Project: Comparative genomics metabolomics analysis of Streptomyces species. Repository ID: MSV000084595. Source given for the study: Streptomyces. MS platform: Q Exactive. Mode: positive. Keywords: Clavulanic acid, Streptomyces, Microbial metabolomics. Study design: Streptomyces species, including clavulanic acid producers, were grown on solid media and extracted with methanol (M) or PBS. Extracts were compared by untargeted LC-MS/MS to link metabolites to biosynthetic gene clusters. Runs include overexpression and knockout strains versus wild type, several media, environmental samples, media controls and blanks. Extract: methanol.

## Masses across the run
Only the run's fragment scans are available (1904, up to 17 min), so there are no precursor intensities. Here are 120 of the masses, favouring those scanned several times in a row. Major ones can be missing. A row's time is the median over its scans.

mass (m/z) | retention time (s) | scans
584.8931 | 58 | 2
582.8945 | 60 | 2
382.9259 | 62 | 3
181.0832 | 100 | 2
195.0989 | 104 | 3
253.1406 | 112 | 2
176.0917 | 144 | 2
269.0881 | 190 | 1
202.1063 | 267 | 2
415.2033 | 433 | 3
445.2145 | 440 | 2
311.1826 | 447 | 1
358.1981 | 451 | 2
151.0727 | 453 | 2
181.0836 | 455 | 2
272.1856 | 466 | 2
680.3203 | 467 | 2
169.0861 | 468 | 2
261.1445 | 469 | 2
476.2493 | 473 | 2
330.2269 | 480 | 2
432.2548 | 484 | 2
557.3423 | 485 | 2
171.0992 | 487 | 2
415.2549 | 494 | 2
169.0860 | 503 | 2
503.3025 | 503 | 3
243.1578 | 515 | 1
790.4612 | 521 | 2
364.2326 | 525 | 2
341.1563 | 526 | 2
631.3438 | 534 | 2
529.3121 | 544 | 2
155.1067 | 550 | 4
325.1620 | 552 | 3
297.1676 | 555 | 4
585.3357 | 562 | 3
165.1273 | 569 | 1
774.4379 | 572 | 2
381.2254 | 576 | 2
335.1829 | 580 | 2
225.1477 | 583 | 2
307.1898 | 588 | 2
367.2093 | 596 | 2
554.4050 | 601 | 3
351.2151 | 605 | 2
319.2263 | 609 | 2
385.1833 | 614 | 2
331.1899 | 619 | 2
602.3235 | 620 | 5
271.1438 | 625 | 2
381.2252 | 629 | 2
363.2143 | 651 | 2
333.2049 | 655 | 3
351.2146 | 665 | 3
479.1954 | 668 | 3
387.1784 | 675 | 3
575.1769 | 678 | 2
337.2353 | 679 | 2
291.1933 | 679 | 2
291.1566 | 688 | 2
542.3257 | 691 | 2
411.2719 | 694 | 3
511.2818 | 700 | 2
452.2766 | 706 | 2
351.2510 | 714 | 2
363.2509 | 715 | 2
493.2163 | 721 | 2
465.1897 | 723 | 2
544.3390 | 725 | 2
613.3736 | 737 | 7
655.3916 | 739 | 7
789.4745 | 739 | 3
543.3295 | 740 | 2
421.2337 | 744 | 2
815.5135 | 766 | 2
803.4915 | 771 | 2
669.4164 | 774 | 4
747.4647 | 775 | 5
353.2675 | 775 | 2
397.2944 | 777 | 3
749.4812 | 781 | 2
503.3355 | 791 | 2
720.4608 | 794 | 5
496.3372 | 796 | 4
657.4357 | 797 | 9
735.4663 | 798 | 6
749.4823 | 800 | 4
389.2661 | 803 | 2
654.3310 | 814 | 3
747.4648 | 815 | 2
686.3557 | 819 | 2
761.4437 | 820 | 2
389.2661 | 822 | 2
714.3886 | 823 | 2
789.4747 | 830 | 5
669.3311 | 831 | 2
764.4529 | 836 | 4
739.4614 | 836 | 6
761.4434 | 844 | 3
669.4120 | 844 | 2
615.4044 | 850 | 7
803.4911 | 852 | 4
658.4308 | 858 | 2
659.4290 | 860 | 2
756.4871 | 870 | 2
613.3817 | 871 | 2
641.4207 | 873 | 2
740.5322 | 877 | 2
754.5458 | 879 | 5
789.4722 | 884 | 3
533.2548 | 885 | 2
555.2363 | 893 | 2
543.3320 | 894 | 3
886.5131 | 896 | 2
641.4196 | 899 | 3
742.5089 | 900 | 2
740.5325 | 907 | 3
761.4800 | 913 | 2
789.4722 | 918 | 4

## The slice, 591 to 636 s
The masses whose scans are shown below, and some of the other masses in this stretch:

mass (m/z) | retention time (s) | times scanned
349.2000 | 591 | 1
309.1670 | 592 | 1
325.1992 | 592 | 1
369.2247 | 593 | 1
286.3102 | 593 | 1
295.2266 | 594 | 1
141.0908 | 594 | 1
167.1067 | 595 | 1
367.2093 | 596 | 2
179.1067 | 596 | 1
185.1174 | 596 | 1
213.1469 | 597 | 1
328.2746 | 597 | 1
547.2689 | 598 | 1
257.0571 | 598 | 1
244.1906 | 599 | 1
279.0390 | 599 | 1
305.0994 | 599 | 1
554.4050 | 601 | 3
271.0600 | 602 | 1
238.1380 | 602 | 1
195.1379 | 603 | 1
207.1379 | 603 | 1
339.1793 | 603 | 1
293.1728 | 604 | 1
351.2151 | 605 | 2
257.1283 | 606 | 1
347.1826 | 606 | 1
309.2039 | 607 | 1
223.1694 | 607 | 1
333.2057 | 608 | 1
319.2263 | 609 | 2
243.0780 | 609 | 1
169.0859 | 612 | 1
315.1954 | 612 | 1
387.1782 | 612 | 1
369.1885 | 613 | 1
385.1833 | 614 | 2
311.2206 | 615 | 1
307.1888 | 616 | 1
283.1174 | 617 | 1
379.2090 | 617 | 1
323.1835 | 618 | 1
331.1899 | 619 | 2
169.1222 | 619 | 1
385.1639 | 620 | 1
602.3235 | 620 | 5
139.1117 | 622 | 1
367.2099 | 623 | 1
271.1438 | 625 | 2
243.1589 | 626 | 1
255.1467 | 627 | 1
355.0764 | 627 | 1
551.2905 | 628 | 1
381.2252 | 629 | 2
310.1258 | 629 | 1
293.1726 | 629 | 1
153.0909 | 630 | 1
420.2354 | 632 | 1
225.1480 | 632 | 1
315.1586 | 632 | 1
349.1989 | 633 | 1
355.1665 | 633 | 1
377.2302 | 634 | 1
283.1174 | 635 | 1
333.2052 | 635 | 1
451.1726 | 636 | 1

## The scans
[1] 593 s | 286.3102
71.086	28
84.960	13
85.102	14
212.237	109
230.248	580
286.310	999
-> The ion is C18H40NO+.
Annotated peaks:
  71.086 C5H11+
  212.237 C14H30N+ (loss of C4H10O)
  230.248 C14H32NO+ (loss of C4H8)
  286.310 C18H40NO+ precursor

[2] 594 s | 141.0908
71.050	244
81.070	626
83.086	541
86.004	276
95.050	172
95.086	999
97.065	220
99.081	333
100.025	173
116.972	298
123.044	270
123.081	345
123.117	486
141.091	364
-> The ion is C8H13O2+.
Annotated peaks:
  71.050 C4H7O+ (loss of C4H6O)
  81.070 C6H9+ (loss of C2H4O2)
  83.086 C6H11+ (loss of C2H2O2)
  95.050 C6H7O+ (loss of C2H6O)
  95.086 C7H11+ (loss of CH2O2)
  97.065 C6H9O+ (loss of C2H4O)
  99.081 C6H11O+ (loss of C2H2O)
  123.081 C8H11O+ (loss of H2O)
  141.091 C8H13O2+ precursor

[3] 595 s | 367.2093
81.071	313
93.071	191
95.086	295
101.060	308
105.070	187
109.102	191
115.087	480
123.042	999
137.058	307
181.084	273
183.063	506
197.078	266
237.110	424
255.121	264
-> By mass alone: 115.087 C5H11N2O+, 109.102 C8H13+, 105.070 C8H9+, 101.060 C5H9O2+, 95.086 C7H11+, 93.071 C7H9+, 81.071 C6H9+.

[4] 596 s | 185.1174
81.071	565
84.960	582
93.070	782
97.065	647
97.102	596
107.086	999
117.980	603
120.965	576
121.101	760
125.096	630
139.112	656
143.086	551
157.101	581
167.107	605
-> Level 4: C10H17O3+.
Annotated peaks:
  81.071 C6H9+ (loss of C4H8O3)
  93.070 C7H9+ (loss of C3H8O3)
  97.065 C6H9O+ (loss of C4H8O2)
  97.102 C7H13+ (loss of C3H4O3)
  107.086 C8H11+ (loss of C2H6O3)
  121.101 C9H13+ (loss of CH2O2 + H2O)
  125.096 C8H13O+ (loss of C2H4O2)
  139.112 C9H15O+ (loss of CH2O2)
  167.107 C10H15O2+ (loss of H2O)

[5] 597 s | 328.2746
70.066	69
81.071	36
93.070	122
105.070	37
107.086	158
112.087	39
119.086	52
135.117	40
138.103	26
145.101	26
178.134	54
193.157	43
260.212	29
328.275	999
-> Ion formula probably C21H34N3+.
Annotated peaks:
  70.066 C4H8N+
  81.071 C6H9+
  93.070 C7H9+
  105.070 C8H9+
  107.086 C8H11+
  112.087 C5H10N3+
  119.086 C9H11+
  135.117 C10H15+ (loss of C11H19N3)
  138.103 C7H12N3+ (loss of C14H22)
  145.101 C11H13+ (loss of C10H21N3)
  178.134 C10H16N3+ (loss of C11H18)
  193.157 C11H19N3+•
  260.212 C16H26N3+ (loss of C5H8)
  328.275 C21H34N3+ precursor

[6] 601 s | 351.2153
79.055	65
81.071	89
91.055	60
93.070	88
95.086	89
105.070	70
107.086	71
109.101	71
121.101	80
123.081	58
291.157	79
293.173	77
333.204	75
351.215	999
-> Likely formula C18H32O5 ([M+Na]+, ion C18H32NaO5+). This scan alone may not settle the call.
Annotated peaks:
  79.055 C6H7+
  81.071 C6H9+
  91.055 C7H7+
  93.070 C7H9+
  95.086 C7H11+
  105.070 C8H9+
  107.086 C8H11+
  109.101 C8H13+
  121.101 C9H13+
  123.081 C8H11O+
  291.157 C15H24NaO4+ (loss of C3H8O)
  293.173 C15H26NaO4+ (loss of C3H6O)
  333.204 C18H30NaO4+ (loss of H2O)
  351.215 C18H32NaO5+ precursor

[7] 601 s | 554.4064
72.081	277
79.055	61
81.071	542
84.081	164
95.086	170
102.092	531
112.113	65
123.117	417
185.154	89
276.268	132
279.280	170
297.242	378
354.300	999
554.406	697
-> By mass alone: 123.117 C9H15+, 112.113 C7H14N+, 102.092 C5H12NO+, 95.086 C7H11+, 84.081 C5H10N+, 81.071 C6H9+, 79.055 C6H7+, 72.081 C4H10N+.

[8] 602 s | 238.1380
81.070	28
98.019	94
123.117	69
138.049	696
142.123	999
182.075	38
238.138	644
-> By mass alone: 123.117 C9H15+.

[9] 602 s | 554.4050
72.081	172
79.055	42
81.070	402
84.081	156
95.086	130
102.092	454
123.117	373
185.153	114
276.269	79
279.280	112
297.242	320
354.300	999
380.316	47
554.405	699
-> By mass alone: 123.117 C9H15+, 102.092 C5H12NO+, 95.086 C7H11+, 84.081 C5H10N+, 81.070 C6H9+, 72.081 C4H10N+.

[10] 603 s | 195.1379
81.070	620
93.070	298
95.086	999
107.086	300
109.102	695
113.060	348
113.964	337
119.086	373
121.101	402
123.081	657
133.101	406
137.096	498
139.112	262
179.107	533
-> By mass alone: 139.112 C9H15O+, 137.096 C9H13O+, 133.101 C10H13+, 123.081 C8H11O+, 121.101 C9H13+, 119.086 C9H11+, 113.060 C6H9O2+, 109.102 C8H13+, 107.086 C8H11+, 95.086 C7H11+, 93.070 C7H9+, 81.070 C6H9+.

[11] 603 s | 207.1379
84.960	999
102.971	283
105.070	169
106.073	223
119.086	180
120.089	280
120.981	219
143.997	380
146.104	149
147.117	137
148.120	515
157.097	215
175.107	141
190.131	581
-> The ion is C13H19O2+. This scan alone may not settle the call. Much of the strong signal is not assigned to this ion.

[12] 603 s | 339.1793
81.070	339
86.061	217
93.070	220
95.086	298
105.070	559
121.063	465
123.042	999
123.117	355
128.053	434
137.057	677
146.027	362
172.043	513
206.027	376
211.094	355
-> By mass alone: 123.117 C9H15+, 105.070 C8H9+, 95.086 C7H11+, 93.070 C7H9+, 86.061 C4H8NO+, 81.070 C6H9+.

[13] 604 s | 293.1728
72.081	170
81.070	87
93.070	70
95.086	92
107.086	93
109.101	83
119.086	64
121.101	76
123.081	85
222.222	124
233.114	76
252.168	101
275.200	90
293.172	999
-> By mass alone: 123.081 C8H11O+, 121.101 C9H13+, 109.101 C8H13+, 107.086 C8H11+, 95.086 C7H11+, 93.070 C7H9+, 81.070 C6H9+, 72.081 C4H10N+.

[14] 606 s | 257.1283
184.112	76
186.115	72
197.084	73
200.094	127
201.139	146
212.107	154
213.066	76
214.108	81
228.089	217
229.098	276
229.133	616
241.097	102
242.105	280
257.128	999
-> The ion is C15H17N2O2+.
Annotated peaks:
  184.112 C13H14N+ (loss of C2H3NO2)
  186.115 C12H14N2+•
  197.084 C13H11NO+•
  200.094 C12H12N2O+•
  201.139 C13H17N2+ (loss of C2O2)
  212.107 C14H14NO+ (loss of CH3NO)
  213.066 C12H9N2O2+ (loss of C3H8)
  229.098 C13H13N2O2+ (loss of C2H4)
  229.133 C14H17N2O+ (loss of CO)
  241.097 C14H13N2O2+ (loss of CH4)
  242.105 C14H14N2O2+•
  257.128 C15H17N2O2+ precursor

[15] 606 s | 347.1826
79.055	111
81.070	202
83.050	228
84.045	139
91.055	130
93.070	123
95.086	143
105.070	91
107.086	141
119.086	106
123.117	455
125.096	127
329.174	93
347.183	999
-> Precursor loses H2O to 329.174. By mass alone: 125.096 C8H13O+, 123.117 C9H15+, 119.086 C9H11+, 107.086 C8H11+, 105.070 C8H9+, 95.086 C7H11+, 93.070 C7H9+, 91.055 C7H7+, 84.045 C4H6NO+, 83.050 C5H7O+, 81.070 C6H9+, 79.055 C6H7+.

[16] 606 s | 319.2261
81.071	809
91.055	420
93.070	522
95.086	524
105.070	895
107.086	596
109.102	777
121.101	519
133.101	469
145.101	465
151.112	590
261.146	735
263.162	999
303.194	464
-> Likely formula C20H30O3 ([M+H]+, ion C20H31O3+).
Annotated peaks:
  81.071 C6H9+
  91.055 C7H7+
  93.070 C7H9+
  95.086 C7H11+
  105.070 C8H9+
  107.086 C8H11+
  109.102 C8H13+
  121.101 C9H13+ (loss of C11H18O3)
  133.101 C10H13+ (loss of C10H18O3)
  145.101 C11H13+ (loss of C9H18O3)
  151.112 C10H15O+ (loss of C10H16O2)
Possible structures for C20H30O3 [M+H]+ (probability):
  Steviol, C=C1CC23CCC4C(C)(C(=O)O)CCCC4(C)C2CCC1(O)C3 0.27
  none of these 0.73

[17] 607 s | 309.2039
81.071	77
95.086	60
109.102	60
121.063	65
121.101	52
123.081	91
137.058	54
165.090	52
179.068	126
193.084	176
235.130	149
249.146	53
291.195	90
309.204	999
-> Ion formula probably C16H30NaO4+.
Annotated peaks:
  81.071 C6H9+
  95.086 C7H11+
  109.102 C8H13+
  121.063 C6H10NaO+ (loss of C10H20O3)
  121.101 C9H13+
  123.081 C8H11O+
  137.058 C6H10NaO2+ (loss of C10H20O2)
  165.090 C8H14NaO2+ (loss of C8H16O2)
  179.068 C8H12NaO3+ (loss of C8H18O)
  193.084 C9H14NaO3+ (loss of C7H16O)
  235.130 C12H20NaO3+ (loss of C4H10O)
  249.146 C13H22NaO3+ (loss of C3H8O)
  291.195 C16H28NaO3+ (loss of H2O)
  309.204 C16H30NaO4+ precursor

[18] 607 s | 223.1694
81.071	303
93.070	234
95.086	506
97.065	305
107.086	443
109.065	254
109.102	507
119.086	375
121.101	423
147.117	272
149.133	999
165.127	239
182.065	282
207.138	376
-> Likely formula C14H22O2 ([M+H]+, ion C14H23O2+).
Annotated peaks:
  81.071 C6H9+ (loss of C8H14O2)
  93.070 C7H9+ (loss of C7H14O2)
  95.086 C7H11+ (loss of C7H12O2)
  97.065 C6H9O+ (loss of C8H14O)
  107.086 C8H11+ (loss of C6H12O2)
  109.065 C7H9O+ (loss of C7H14O)
  109.102 C8H13+ (loss of C6H10O2)
  119.086 C9H11+ (loss of C5H12O2)
  121.101 C9H13+ (loss of C5H10O2)
  147.117 C11H15+ (loss of C3H8O2)
  149.133 C11H17+ (loss of C3H6O2)
  165.127 C11H17O+ (loss of C3H6O)
  207.138 C13H19O2+ (loss of CH4)

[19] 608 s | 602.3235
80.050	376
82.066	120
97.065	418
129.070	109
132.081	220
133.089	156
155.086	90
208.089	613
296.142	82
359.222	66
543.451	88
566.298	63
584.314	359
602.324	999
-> Precursor loses H2O to 584.314. By mass alone: 155.086 C12H11+, 132.081 C9H10N+, 129.070 C10H9+, 97.065 C6H9O+, 82.066 C5H8N+, 80.050 C5H6N+.

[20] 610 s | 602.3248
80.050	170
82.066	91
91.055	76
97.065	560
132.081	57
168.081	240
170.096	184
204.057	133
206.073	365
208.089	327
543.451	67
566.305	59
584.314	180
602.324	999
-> Candidate ion formulas, none certain: C33H49NO7P+, score 0.64. Assuming C33H49NO7P+: assigned ions: 584.314 C33H47NO6P+, 566.305 C33H45NO5P+, 170.096 C12H12N+, 168.081 C12H10N+, 132.081 C9H10N+, 97.065 C6H9O+, 91.055 C7H7+, 82.066 C5H8N+, 80.050 C5H6N+. Precursor loses 2 H2O to 566.305.

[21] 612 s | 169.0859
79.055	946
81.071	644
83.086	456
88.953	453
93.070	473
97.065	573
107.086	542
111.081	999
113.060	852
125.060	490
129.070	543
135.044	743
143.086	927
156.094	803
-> The ion is C9H13O3+.
Annotated peaks:
  79.055 C6H7+ (loss of C3H6O3)
  81.071 C6H9+ (loss of C3H4O3)
  83.086 C6H11+ (loss of C3H2O3)
  93.070 C7H9+ (loss of C2H4O3)
  97.065 C6H9O+ (loss of C3H4O2)
  107.086 C8H11+ (loss of CH2O3)
  111.081 C7H11O+ (loss of C2H2O2)
  113.060 C6H9O2+ (loss of C3H4O)
  125.060 C7H9O2+ (loss of C2H4O)
  135.044 C8H7O2+

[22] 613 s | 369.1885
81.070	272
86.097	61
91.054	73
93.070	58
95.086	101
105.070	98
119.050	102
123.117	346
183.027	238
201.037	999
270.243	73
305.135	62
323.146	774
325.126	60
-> Candidate ion formulas, none certain: C17H30NaO7+, score 0.28; C23H29O2S+, score 0.08. Precursor loses C2H6O to 323.146. By mass alone: 123.117 C9H15+, 105.070 C8H9+, 95.086 C7H11+, 93.070 C7H9+, 91.054 C7H7+, 86.097 C5H12N+, 81.070 C6H9+.

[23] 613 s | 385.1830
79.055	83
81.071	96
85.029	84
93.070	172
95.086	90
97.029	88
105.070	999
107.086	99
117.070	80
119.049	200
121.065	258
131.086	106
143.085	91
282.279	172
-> Candidate ion formulas, none certain: C17H30NaO8+, score 0.29. By mass alone: 131.086 C10H11+, 121.065 C8H9O+, 117.070 C9H9+, 107.086 C8H11+, 105.070 C8H9+, 97.029 C5H5O2+, 95.086 C7H11+, 93.070 C7H9+, 85.029 C4H5O2+, 81.071 C6H9+, 79.055 C6H7+.

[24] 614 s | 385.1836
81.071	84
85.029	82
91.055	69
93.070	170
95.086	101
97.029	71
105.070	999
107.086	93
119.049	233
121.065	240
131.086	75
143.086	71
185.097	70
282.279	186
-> Candidate ion formulas, none certain: C17H30NaO8+, score 0.18. By mass alone: 143.086 C11H11+, 131.086 C10H11+, 121.065 C8H9O+, 107.086 C8H11+, 105.070 C8H9+, 97.029 C5H5O2+, 95.086 C7H11+, 93.070 C7H9+, 91.055 C7H7+, 85.029 C4H5O2+, 81.071 C6H9+.

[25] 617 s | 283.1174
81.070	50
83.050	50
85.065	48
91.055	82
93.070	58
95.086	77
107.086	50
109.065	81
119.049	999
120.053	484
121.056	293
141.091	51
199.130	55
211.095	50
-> Likely formula C14H18O6 ([M+H]+, ion C14H19O6+). Likely class: Benzene and substituted derivatives.
Annotated peaks:
  81.070 C6H9+
  83.050 C5H7O+
  85.065 C5H9O+ (loss of C9H10O5)
  91.055 C7H7+ (loss of C7H12O6)
  93.070 C7H9+ (loss of C7H10O6)
  95.086 C7H11+ (loss of C7H8O6)
  107.086 C8H11+ (loss of C6H8O6)
  109.065 C7H9O+ (loss of C7H10O5)
  119.049 C8H7O+ (loss of C6H12O5)
  141.091 C8H13O2+ (loss of C6H6O4)

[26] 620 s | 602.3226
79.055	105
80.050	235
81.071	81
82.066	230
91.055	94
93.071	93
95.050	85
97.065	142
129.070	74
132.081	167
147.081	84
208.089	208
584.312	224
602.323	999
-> Candidate ion formulas, none certain: C35H44N3O6+, score 0.73. If right, neutral C35H43N3O6, [M+H]+. Assuming C35H44N3O6+: peaks explained: 584.312 C35H42N3O5+, 147.081 C10H11O+, 132.081 C9H10N+, 129.070 C10H9+, 97.065 C6H9O+, 95.050 C6H7O+, 93.071 C7H9+, 91.055 C7H7+, 82.066 C5H8N+, 81.071 C6H9+, 80.050 C5H6N+, 79.055 C6H7+. Precursor loses H2O to 584.312.

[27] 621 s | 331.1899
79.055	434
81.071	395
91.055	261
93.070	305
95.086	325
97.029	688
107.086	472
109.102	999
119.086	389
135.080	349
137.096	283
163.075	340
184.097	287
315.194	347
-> The ion is C20H27O4+.
Annotated peaks:
  79.055 C6H7+
  81.071 C6H9+
  91.055 C7H7+
  93.070 C7H9+
  95.086 C7H11+
  97.029 C5H5O2+
  107.086 C8H11+
  109.102 C8H13+
  119.086 C9H11+
  135.080 C9H11O+ (loss of C11H16O3)
  137.096 C9H13O+ (loss of C11H14O3)
  163.075 C10H11O2+ (loss of C10H16O2)

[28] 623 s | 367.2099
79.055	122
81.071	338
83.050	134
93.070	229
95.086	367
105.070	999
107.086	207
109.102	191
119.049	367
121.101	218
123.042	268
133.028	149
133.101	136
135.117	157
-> Formula only (level 4): C20H30O6, [M+H]+.
Annotated peaks:
  79.055 C6H7+
  81.071 C6H9+
  83.050 C5H7O+
  93.070 C7H9+
  95.086 C7H11+
  105.070 C8H9+
  107.086 C8H11+
  109.102 C8H13+
  119.049 C8H7O+
  121.101 C9H13+
  133.028 C8H5O2+
  133.101 C10H13+
  135.117 C10H15+

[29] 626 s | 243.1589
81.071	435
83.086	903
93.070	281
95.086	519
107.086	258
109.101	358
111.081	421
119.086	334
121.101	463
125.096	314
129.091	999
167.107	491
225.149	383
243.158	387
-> Likely formula C13H22O4 ([M+H]+, ion C13H23O4+).
Annotated peaks:
  81.071 C6H9+ (loss of C7H14O4)
  83.086 C6H11+ (loss of C7H12O4)
  93.070 C7H9+ (loss of C6H14O4)
  95.086 C7H11+ (loss of C6H12O4)
  107.086 C8H11+ (loss of C5H12O4)
  109.101 C8H13+ (loss of C5H10O4)
  111.081 C7H11O+ (loss of C6H12O3)
  119.086 C9H11+
  121.101 C9H13+ (loss of C4H10O4)
  125.096 C8H13O+ (loss of C5H10O3)
  129.091 C7H13O2+ (loss of C6H10O2)
  167.107 C10H15O2+ (loss of C3H8O2)
  225.149 C13H21O3+ (loss of H2O)
  243.158 C13H23O4+ precursor

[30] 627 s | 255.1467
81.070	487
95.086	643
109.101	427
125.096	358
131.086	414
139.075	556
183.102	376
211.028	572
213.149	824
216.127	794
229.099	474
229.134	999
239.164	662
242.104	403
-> By mass alone: 131.086 C10H11+, 125.096 C8H13O+, 109.101 C8H13+, 95.086 C7H11+, 81.070 C6H9+.

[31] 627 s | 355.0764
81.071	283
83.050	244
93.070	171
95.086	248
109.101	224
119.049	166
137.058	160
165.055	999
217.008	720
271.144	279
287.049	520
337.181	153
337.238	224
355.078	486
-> By mass alone: 109.101 C8H13+, 95.086 C7H11+, 93.070 C7H9+, 83.050 C5H7O+, 81.071 C6H9+.

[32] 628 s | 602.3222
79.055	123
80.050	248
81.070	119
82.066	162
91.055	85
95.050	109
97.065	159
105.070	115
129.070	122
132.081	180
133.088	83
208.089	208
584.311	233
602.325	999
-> By mass alone: 132.081 C9H10N+, 129.070 C10H9+, 105.070 C8H9+, 97.065 C6H9O+, 95.050 C6H7O+, 91.055 C7H7+, 82.066 C5H8N+, 81.070 C6H9+, 80.050 C5H6N+, 79.055 C6H7+.

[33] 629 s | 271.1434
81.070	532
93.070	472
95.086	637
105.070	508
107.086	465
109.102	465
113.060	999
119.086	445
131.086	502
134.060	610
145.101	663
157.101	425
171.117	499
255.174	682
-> Ion formula probably C16H19N2O2+. This scan alone may not settle the call.
Annotated peaks:
  81.070 C6H9+ (loss of C10H10N2O2)
  93.070 C7H9+ (loss of C9H10N2O2)
  95.086 C7H11+ (loss of C9H8N2O2)
  105.070 C8H9+ (loss of C8H10N2O2)
  107.086 C8H11+ (loss of C8H8N2O2)
  109.102 C8H13+ (loss of C8H6N2O2)
  113.060 C6H9O2+ (loss of C10H10N2)
  119.086 C9H11+ (loss of C7H8N2O2)
  131.086 C10H11+ (loss of C6H8N2O2)
  134.060 C8H8NO+ (loss of C8H11NO)
  145.101 C11H13+ (loss of C5H6N2O2)
  157.101 C12H13+ (loss of C4H6N2O2)
  171.117 C13H15+ (loss of C3H4N2O2)

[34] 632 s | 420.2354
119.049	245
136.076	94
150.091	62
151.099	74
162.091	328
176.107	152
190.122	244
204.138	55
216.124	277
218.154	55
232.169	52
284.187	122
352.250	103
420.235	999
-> Candidate ion formulas, none certain: C21H35NNaO6+, score 0.11. By mass alone: 162.091 C10H12NO+, 150.091 C9H12NO+, 136.076 C8H10NO+.

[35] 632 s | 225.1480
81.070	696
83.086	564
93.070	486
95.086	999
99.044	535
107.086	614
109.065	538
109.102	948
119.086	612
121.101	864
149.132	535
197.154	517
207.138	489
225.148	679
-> The ion is C13H21O3+.
Annotated peaks:
  81.070 C6H9+ (loss of C7H12O3)
  83.086 C6H11+ (loss of C7H10O3)
  93.070 C7H9+ (loss of C6H12O3)
  95.086 C7H11+ (loss of C6H10O3)
  99.044 C5H7O2+ (loss of C8H14O)
  107.086 C8H11+ (loss of C5H10O3)
  109.065 C7H9O+ (loss of C6H12O2)
  109.102 C8H13+ (loss of C5H8O3)
  119.086 C9H11+ (loss of C4H10O3)
  121.101 C9H13+ (loss of C4H8O3)
  149.132 C11H17+ (loss of C2H4O3)
  197.154 C12H21O2+ (loss of CO)
  207.138 C13H19O2+ (loss of H2O)
  225.148 C13H21O3+ precursor

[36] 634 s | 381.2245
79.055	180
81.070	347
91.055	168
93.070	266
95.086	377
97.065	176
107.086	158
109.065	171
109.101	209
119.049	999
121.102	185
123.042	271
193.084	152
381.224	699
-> Ion formula probably C19H34NaO6+. This ion alone may not settle the call.
Annotated peaks:
  79.055 C6H7+
  81.070 C6H9+
  91.055 C7H7+
  93.070 C7H9+
  95.086 C7H11+
  97.065 C6H9O+
  107.086 C8H11+
  109.065 C7H9O+
  109.101 C8H13+
  119.049 C8H7O+
  121.102 C9H13+
  123.042 C5H8NaO2+
  193.084 C9H14NaO3+ (loss of C10H20O3)
  381.224 C19H34NaO6+ precursor

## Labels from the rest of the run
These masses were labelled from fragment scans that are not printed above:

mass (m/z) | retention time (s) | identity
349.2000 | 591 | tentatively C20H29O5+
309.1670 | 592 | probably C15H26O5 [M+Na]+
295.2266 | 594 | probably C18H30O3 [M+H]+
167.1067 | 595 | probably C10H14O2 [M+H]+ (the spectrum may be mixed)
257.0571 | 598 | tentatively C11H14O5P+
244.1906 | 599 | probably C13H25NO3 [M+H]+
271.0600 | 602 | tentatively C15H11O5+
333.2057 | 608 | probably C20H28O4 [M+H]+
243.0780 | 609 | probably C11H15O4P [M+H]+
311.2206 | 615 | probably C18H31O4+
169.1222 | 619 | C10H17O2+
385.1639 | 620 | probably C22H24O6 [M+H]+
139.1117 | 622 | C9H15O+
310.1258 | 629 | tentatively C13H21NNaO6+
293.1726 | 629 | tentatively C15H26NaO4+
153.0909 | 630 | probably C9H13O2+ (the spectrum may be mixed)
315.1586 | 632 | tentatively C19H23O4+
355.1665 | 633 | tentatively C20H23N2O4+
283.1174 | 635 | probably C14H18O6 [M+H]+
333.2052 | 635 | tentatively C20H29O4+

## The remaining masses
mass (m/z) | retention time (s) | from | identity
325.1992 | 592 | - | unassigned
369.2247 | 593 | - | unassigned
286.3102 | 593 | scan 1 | C18H40NO+
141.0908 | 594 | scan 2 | C8H13O2+
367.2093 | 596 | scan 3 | unassigned
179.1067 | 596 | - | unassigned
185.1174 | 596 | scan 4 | C10H17O3+
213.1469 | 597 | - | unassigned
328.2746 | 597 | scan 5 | tentatively C21H34N3+
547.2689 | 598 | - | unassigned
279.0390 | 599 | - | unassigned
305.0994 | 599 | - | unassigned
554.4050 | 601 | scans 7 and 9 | unassigned
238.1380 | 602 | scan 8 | unassigned
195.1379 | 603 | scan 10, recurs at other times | unassigned (perhaps background, or a peak's tail)
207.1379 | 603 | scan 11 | probably C13H19O2+ (the spectrum may be mixed)
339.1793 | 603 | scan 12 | unassigned
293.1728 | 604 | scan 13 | unassigned
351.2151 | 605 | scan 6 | probably C18H32O5 [M+Na]+
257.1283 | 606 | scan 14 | C15H17N2O2+
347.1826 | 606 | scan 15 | unassigned
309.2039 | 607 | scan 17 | tentatively C16H30NaO4+
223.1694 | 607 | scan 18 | probably C14H22O2 [M+H]+
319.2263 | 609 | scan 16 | probably C20H30O3 [M+H]+
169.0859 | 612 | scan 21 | C9H13O3+
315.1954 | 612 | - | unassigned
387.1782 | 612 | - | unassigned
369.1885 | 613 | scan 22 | unassigned
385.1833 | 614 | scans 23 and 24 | unassigned
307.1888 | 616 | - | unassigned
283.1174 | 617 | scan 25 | probably C14H18O6 [M+H]+
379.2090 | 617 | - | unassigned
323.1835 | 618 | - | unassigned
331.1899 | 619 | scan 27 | C20H27O4+
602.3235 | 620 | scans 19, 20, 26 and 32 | unassigned
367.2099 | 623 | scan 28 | probably C20H30O6 [M+H]+
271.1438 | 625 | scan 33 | tentatively C16H19N2O2+
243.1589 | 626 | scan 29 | probably C13H22O4 [M+H]+
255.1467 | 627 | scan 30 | unassigned
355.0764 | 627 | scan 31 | unassigned
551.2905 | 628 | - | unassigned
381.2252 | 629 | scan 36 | tentatively C19H34NaO6+
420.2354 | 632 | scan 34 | unassigned
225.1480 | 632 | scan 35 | C13H21O3+
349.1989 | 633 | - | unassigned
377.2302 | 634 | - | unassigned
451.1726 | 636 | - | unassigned